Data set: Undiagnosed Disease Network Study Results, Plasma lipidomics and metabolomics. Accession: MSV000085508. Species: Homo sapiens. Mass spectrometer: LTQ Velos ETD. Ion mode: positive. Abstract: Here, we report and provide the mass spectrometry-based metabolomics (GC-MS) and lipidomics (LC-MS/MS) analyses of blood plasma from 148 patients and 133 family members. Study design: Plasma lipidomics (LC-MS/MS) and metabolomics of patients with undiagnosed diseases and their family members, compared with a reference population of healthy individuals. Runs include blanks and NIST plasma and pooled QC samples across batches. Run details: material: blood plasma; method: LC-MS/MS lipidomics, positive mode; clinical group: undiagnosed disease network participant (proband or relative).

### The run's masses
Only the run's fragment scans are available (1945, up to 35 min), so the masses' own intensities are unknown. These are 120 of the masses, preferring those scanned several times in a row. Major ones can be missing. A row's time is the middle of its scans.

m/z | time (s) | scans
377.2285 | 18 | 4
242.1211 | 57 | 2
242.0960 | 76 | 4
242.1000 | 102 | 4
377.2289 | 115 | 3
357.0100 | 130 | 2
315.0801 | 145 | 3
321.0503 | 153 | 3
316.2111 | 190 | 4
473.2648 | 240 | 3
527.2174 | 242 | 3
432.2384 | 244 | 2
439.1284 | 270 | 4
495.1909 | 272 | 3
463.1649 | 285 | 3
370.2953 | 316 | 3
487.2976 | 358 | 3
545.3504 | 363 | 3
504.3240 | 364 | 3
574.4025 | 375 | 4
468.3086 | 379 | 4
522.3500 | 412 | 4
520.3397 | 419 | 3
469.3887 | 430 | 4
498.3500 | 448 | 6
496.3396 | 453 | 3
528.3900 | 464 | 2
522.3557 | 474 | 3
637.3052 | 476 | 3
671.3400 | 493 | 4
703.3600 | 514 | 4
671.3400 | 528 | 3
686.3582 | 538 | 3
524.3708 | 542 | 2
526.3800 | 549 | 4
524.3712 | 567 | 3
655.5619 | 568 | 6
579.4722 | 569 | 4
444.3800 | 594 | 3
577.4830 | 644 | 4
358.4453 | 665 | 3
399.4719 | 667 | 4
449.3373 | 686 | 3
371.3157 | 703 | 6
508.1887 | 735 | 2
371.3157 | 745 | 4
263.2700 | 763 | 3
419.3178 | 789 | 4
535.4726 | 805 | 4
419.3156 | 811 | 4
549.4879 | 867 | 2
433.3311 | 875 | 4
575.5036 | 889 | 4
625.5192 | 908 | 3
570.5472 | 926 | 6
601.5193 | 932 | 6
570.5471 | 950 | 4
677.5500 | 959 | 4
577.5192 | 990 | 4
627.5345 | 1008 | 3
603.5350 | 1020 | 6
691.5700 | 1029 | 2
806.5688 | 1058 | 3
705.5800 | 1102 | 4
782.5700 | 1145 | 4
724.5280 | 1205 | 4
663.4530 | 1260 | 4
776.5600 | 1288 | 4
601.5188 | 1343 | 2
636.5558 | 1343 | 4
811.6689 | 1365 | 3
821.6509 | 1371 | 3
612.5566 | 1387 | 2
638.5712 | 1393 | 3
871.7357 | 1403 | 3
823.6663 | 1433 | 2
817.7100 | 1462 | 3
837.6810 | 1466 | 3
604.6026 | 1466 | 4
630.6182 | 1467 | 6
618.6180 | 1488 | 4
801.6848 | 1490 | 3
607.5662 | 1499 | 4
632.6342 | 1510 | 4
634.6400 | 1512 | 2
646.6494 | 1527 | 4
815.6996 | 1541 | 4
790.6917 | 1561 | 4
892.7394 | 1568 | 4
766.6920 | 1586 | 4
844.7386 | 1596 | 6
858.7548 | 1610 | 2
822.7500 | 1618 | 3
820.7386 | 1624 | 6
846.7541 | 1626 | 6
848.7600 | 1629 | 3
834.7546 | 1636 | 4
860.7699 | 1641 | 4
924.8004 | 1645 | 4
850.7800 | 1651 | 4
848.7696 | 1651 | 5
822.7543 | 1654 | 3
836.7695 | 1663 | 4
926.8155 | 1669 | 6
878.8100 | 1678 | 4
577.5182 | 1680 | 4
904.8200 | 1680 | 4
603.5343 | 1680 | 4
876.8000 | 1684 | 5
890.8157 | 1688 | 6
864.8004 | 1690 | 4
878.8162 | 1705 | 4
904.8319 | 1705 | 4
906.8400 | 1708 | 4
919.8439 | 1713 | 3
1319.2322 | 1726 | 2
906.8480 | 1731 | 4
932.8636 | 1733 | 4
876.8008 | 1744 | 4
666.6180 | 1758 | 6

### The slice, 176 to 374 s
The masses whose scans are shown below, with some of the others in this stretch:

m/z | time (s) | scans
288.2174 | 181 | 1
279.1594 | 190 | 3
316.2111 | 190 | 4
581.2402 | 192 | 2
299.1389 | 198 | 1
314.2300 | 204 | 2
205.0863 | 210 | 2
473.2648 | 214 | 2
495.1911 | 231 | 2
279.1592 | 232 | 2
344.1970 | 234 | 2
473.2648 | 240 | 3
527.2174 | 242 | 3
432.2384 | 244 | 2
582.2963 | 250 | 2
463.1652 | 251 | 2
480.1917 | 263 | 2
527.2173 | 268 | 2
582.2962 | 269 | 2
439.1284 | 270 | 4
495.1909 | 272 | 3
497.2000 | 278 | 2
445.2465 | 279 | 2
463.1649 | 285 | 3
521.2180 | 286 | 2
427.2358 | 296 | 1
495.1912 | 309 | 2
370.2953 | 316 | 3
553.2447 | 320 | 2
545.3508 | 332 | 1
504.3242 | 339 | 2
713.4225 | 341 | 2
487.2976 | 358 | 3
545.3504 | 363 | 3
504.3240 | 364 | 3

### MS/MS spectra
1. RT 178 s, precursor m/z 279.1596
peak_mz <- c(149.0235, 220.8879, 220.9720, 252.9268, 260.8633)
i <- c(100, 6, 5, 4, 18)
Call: Ion C16H23O4+, likely [M+H]+ of C16H22O4; structure open. Estimated probability 0.88. Likely class: Benzene and substituted derivatives.
Peak assignments: 149.0235 = C8H5O3+
Chance of each structure for C16H22O4 [M+H]+: Dibutyl phthalate, CCCCOC(=O)c1ccccc1C(=O)OCCCC: 0.15; Octyl hydrogen phthalate, CCCCCCCCOC(=O)c1ccccc1C(=O)O: 0.05; Diisobutyl phthalate, CC(C)COC(=O)c1ccccc1C(=O)OCC(C)C: 0.05; not listed: 0.75

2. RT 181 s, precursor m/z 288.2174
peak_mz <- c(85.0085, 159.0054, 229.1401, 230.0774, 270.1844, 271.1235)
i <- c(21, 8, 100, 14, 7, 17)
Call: Tentative composition C15H30NO4+. Some main peaks are unassigned, so the spectrum may be mixed.

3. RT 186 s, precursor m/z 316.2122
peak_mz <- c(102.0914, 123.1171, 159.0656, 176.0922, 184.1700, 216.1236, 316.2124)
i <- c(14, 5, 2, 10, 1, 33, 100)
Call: [M+H]+ of C16H29NO5; best candidate, uncertain: COC(=O)CCC(=O)OCCN1C(C)(C)CC(O)CC1(C)C. Estimated probability 0.63.
Peak assignments: 102.0914 = C5H12NO+; 123.1171 = C9H15+; 159.0656 = C7H11O4+; 176.0922 = C7H14NO4+; 184.1700 = C11H22NO+; 216.1236 = C10H18NO4+; 316.2124 = precursor
Chance of each structure for C16H29NO5 [M+H]+: COC(=O)CCC(=O)OCCN1C(C)(C)CC(O)CC1(C)C: 0.63; C=C(CC(=O)OC)OOCCN1C(C)(C)CC(O)CC1(C)C: 0.06; COC(=O)CCC(=O)OCCN1C(C)(C)CCC(O)C1(C)C: 0.03; not listed: 0.28

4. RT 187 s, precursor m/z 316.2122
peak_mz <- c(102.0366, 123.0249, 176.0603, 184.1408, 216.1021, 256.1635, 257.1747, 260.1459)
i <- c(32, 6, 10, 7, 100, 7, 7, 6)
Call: Composition C16H30NO5+; not identified further. This scan alone may not settle the call. Some main peaks are unassigned, so the spectrum may be mixed.

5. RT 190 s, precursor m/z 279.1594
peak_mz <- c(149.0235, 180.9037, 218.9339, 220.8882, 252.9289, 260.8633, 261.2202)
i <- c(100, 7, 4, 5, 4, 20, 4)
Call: Ion C16H23O4+, likely [M+H]+ of C16H22O4; structure open. Estimated probability 0.84.
Peak assignments: 149.0235 = C8H5O3+

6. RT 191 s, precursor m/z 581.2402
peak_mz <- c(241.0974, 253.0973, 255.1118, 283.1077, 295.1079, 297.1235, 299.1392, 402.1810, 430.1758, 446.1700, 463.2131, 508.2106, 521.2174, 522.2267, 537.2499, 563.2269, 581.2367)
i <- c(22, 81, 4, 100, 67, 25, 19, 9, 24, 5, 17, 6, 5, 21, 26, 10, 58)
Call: Ion C33H33N4O6+, likely [M+H]+ of C33H32N4O6; structure open. Estimated probability 0.74. Likely class: Tetrapyrroles and derivatives.
Peak assignments: 241.0974 = C14H13N2O2+; 253.0973 = C15H13N2O2+; 283.1077 = C16H15N2O3+; 295.1079 = C17H15N2O3+; 297.1235 = C17H17N2O3+; 299.1392 = C17H19N2O3+; 402.1810 = C24H24N3O3+; 430.1758 = C25H24N3O4+; 446.1700 = C25H24N3O5+; 521.2174 = C31H29N4O4+ loss of C2H4O2; 537.2499 = C32H33N4O4+ loss of CO2; 581.2367 = precursor
Chance of each structure for C33H32N4O6 [M+H]+: C#CC1=C(C)C(=O)NC1=Cc1[nH]c(C=C2N=C(C=C3NC(=O)C(C=C)=C3C)C(C)=C2CCC(=O)O)c(CCC(=O)O)c1C (in silico): 0.07; C=CC1=C(C)C(=Cc2[nH]c(C=C3NC(=O)C(C=CC(=O)O)=C3C)c(C)c2C=C)N=C1C=C1NC(=O)C(CCC(=O)O)=C1C (in silico): 0.03; not listed: 0.90

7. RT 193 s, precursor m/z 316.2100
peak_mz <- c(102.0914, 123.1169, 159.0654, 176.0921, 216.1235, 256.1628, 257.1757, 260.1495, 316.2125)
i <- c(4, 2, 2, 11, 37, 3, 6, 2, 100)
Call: Ion C16H30NO5+, likely [M+H]+ of C16H29NO5; structure open. Estimated probability 0.77.
Peak assignments: 102.0914 = C5H12NO+; 123.1169 = C9H15+; 159.0654 = C7H11O4+; 176.0921 = C7H14NO4+; 216.1235 = C10H18NO4+; 257.1757 = C14H25O4+ loss of C2H5NO; 260.1495 = C12H22NO5+ loss of C4H8; 316.2125 = precursor
Chance of each structure for C16H29NO5 [M+H]+: COC(=O)CCC(=O)OCCN1C(C)(C)CC(O)CC1(C)C: 0.37; C=C(CC(=O)OC)OOCCN1C(C)(C)CC(O)CC1(C)C: 0.17; not listed: 0.46

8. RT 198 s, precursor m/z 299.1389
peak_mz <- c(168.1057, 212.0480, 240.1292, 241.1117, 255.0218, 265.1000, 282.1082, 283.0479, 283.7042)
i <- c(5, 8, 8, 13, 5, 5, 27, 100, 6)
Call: Tentative composition C17H19N2O3+. This scan alone may not settle the call. Some main peaks are unassigned, so the spectrum may be mixed.

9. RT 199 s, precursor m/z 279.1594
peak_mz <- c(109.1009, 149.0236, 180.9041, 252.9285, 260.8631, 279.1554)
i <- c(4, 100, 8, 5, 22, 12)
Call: Ion C16H23O4+, likely [M+H]+ of C16H22O4; structure open. Estimated probability 0.85. Likely class: Benzene and substituted derivatives.
Peak assignments: 109.1009 = C8H13+; 149.0236 = C8H5O3+

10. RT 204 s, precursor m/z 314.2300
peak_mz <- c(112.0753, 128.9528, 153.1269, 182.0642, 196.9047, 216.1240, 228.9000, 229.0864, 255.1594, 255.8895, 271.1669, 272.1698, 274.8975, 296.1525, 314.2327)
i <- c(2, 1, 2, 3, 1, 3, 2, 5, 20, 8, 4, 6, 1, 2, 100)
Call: Tentative composition C17H32NO4+.

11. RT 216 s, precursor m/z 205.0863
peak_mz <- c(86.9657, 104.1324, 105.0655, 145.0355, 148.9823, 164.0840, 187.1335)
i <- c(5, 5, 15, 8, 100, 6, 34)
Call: Tentative composition C12H13O3+. This scan alone may not settle the call. Some main peaks are unassigned, so the spectrum may be mixed.

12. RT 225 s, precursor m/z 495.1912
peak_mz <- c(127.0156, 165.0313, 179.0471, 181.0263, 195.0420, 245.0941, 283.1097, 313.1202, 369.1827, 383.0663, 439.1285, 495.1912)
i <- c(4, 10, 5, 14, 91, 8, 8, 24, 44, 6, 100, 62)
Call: Mass differences fit C4H8 to 439.1285. Candidate ion formulas, none certain: C21H37O9P2+ 0.81. If right, neutral C21H36O9P2, [M+H]+. Assuming C21H37O9P2+: fragment formulas: 439.1285 C17H29O9P2+, 383.0663 C13H21O9P2+, 369.1827 C19H30O5P+, 313.1202 C15H22O5P+, 283.1097 C14H20O4P+, 245.0941 C11H18O4P+, 195.0420 C6H12O5P+, 181.0263 C5H10O5P+, 179.0471 C6H12O4P+, 165.0313 C5H10O4P+, 127.0156 C2H8O4P+.

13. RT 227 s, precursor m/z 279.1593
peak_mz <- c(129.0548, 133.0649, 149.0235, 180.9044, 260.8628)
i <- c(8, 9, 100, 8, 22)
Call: Ion C16H23O4+, likely [M+H]+ of C16H22O4; structure open. Estimated probability 0.84. Likely class: Benzene and substituted derivatives.
Peak assignments: 129.0548 = C6H9O3+; 133.0649 = C9H9O+; 149.0235 = C8H5O3+

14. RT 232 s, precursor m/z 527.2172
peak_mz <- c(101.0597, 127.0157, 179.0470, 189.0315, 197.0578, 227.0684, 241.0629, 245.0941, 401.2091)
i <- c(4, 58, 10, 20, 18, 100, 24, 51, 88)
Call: Ion C22H41O10P2+, likely [M+H]+ of C22H40O10P2; structure open. Estimated probability 0.81.
Peak assignments: 101.0597 = C5H9O2+; 127.0157 = C2H8O4P+; 179.0470 = C6H12O4P+; 189.0315 = C7H10O4P+; 197.0578 = C6H14O5P+; 227.0684 = C7H16O6P+; 241.0629 = C11H14O4P+; 245.0941 = C11H18O4P+; 401.2091 = C20H34O6P+
Chance of each structure for C22H40O10P2 [M+H]+: COP(=O)(OC)OCC(CO)(CO)COP(=O)(OC)Oc1ccc(C(C)(C)C)cc1C(C)(C)C (in silico): 0.14; not listed: 0.86

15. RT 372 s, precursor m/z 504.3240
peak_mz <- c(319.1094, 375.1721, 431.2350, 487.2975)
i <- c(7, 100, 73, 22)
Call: Tentative composition C29H47NO4P+. Estimated probability 0.59.
Peak assignments: 319.1094 = C17H20O4P+; 375.1721 = C21H28O4P+; 431.2350 = C25H36O4P+ loss of C4H11N; 487.2975 = C29H44O4P+ loss of NH3
Chance of each structure for C29H43O4P [M+NH4]+: CC(C)(C)c1cc2c(c(C(C)(C)C)c1)OP(=O)(O)Oc1c(cc(C(C)(C)C)cc1C(C)(C)C)C2: 0.47; not listed: 0.53

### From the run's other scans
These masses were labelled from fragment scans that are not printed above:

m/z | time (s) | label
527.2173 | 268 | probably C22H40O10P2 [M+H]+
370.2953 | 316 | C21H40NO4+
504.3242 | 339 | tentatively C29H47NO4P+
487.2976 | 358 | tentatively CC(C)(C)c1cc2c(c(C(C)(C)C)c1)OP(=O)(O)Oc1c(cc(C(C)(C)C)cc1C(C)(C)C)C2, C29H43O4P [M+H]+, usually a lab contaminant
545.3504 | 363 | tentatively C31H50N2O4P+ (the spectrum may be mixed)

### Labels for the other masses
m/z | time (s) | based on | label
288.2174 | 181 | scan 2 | tentatively C15H30NO4+ (the spectrum may be mixed)
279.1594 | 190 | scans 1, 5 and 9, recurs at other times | probably C16H22O4 [M+H]+ (perhaps background, or a peak's tail)
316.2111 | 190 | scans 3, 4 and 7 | tentatively COC(=O)CCC(=O)OCCN1C(C)(C)CC(O)CC1(C)C, C16H29NO5 [M+H]+, usually a lab contaminant
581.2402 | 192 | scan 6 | probably C33H32N4O6 [M+H]+
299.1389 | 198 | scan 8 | tentatively C17H19N2O3+ (the spectrum may be mixed)
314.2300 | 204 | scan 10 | tentatively C17H32NO4+
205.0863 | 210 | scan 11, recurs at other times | tentatively C12H13O3+ (the spectrum may be mixed) (perhaps background, or a peak's tail)
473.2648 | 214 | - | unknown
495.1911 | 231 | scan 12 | unknown
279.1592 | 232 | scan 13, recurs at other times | probably C16H22O4 [M+H]+ (perhaps background, or a peak's tail)
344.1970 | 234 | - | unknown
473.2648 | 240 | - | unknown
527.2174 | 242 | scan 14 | probably C22H40O10P2 [M+H]+
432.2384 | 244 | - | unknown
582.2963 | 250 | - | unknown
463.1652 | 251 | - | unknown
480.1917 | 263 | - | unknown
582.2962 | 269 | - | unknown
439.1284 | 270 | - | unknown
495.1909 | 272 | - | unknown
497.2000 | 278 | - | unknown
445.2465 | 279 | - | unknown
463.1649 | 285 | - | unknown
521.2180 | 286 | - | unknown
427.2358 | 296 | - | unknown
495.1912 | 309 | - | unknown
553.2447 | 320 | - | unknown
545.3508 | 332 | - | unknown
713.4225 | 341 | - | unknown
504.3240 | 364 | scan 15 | tentatively C29H47NO4P+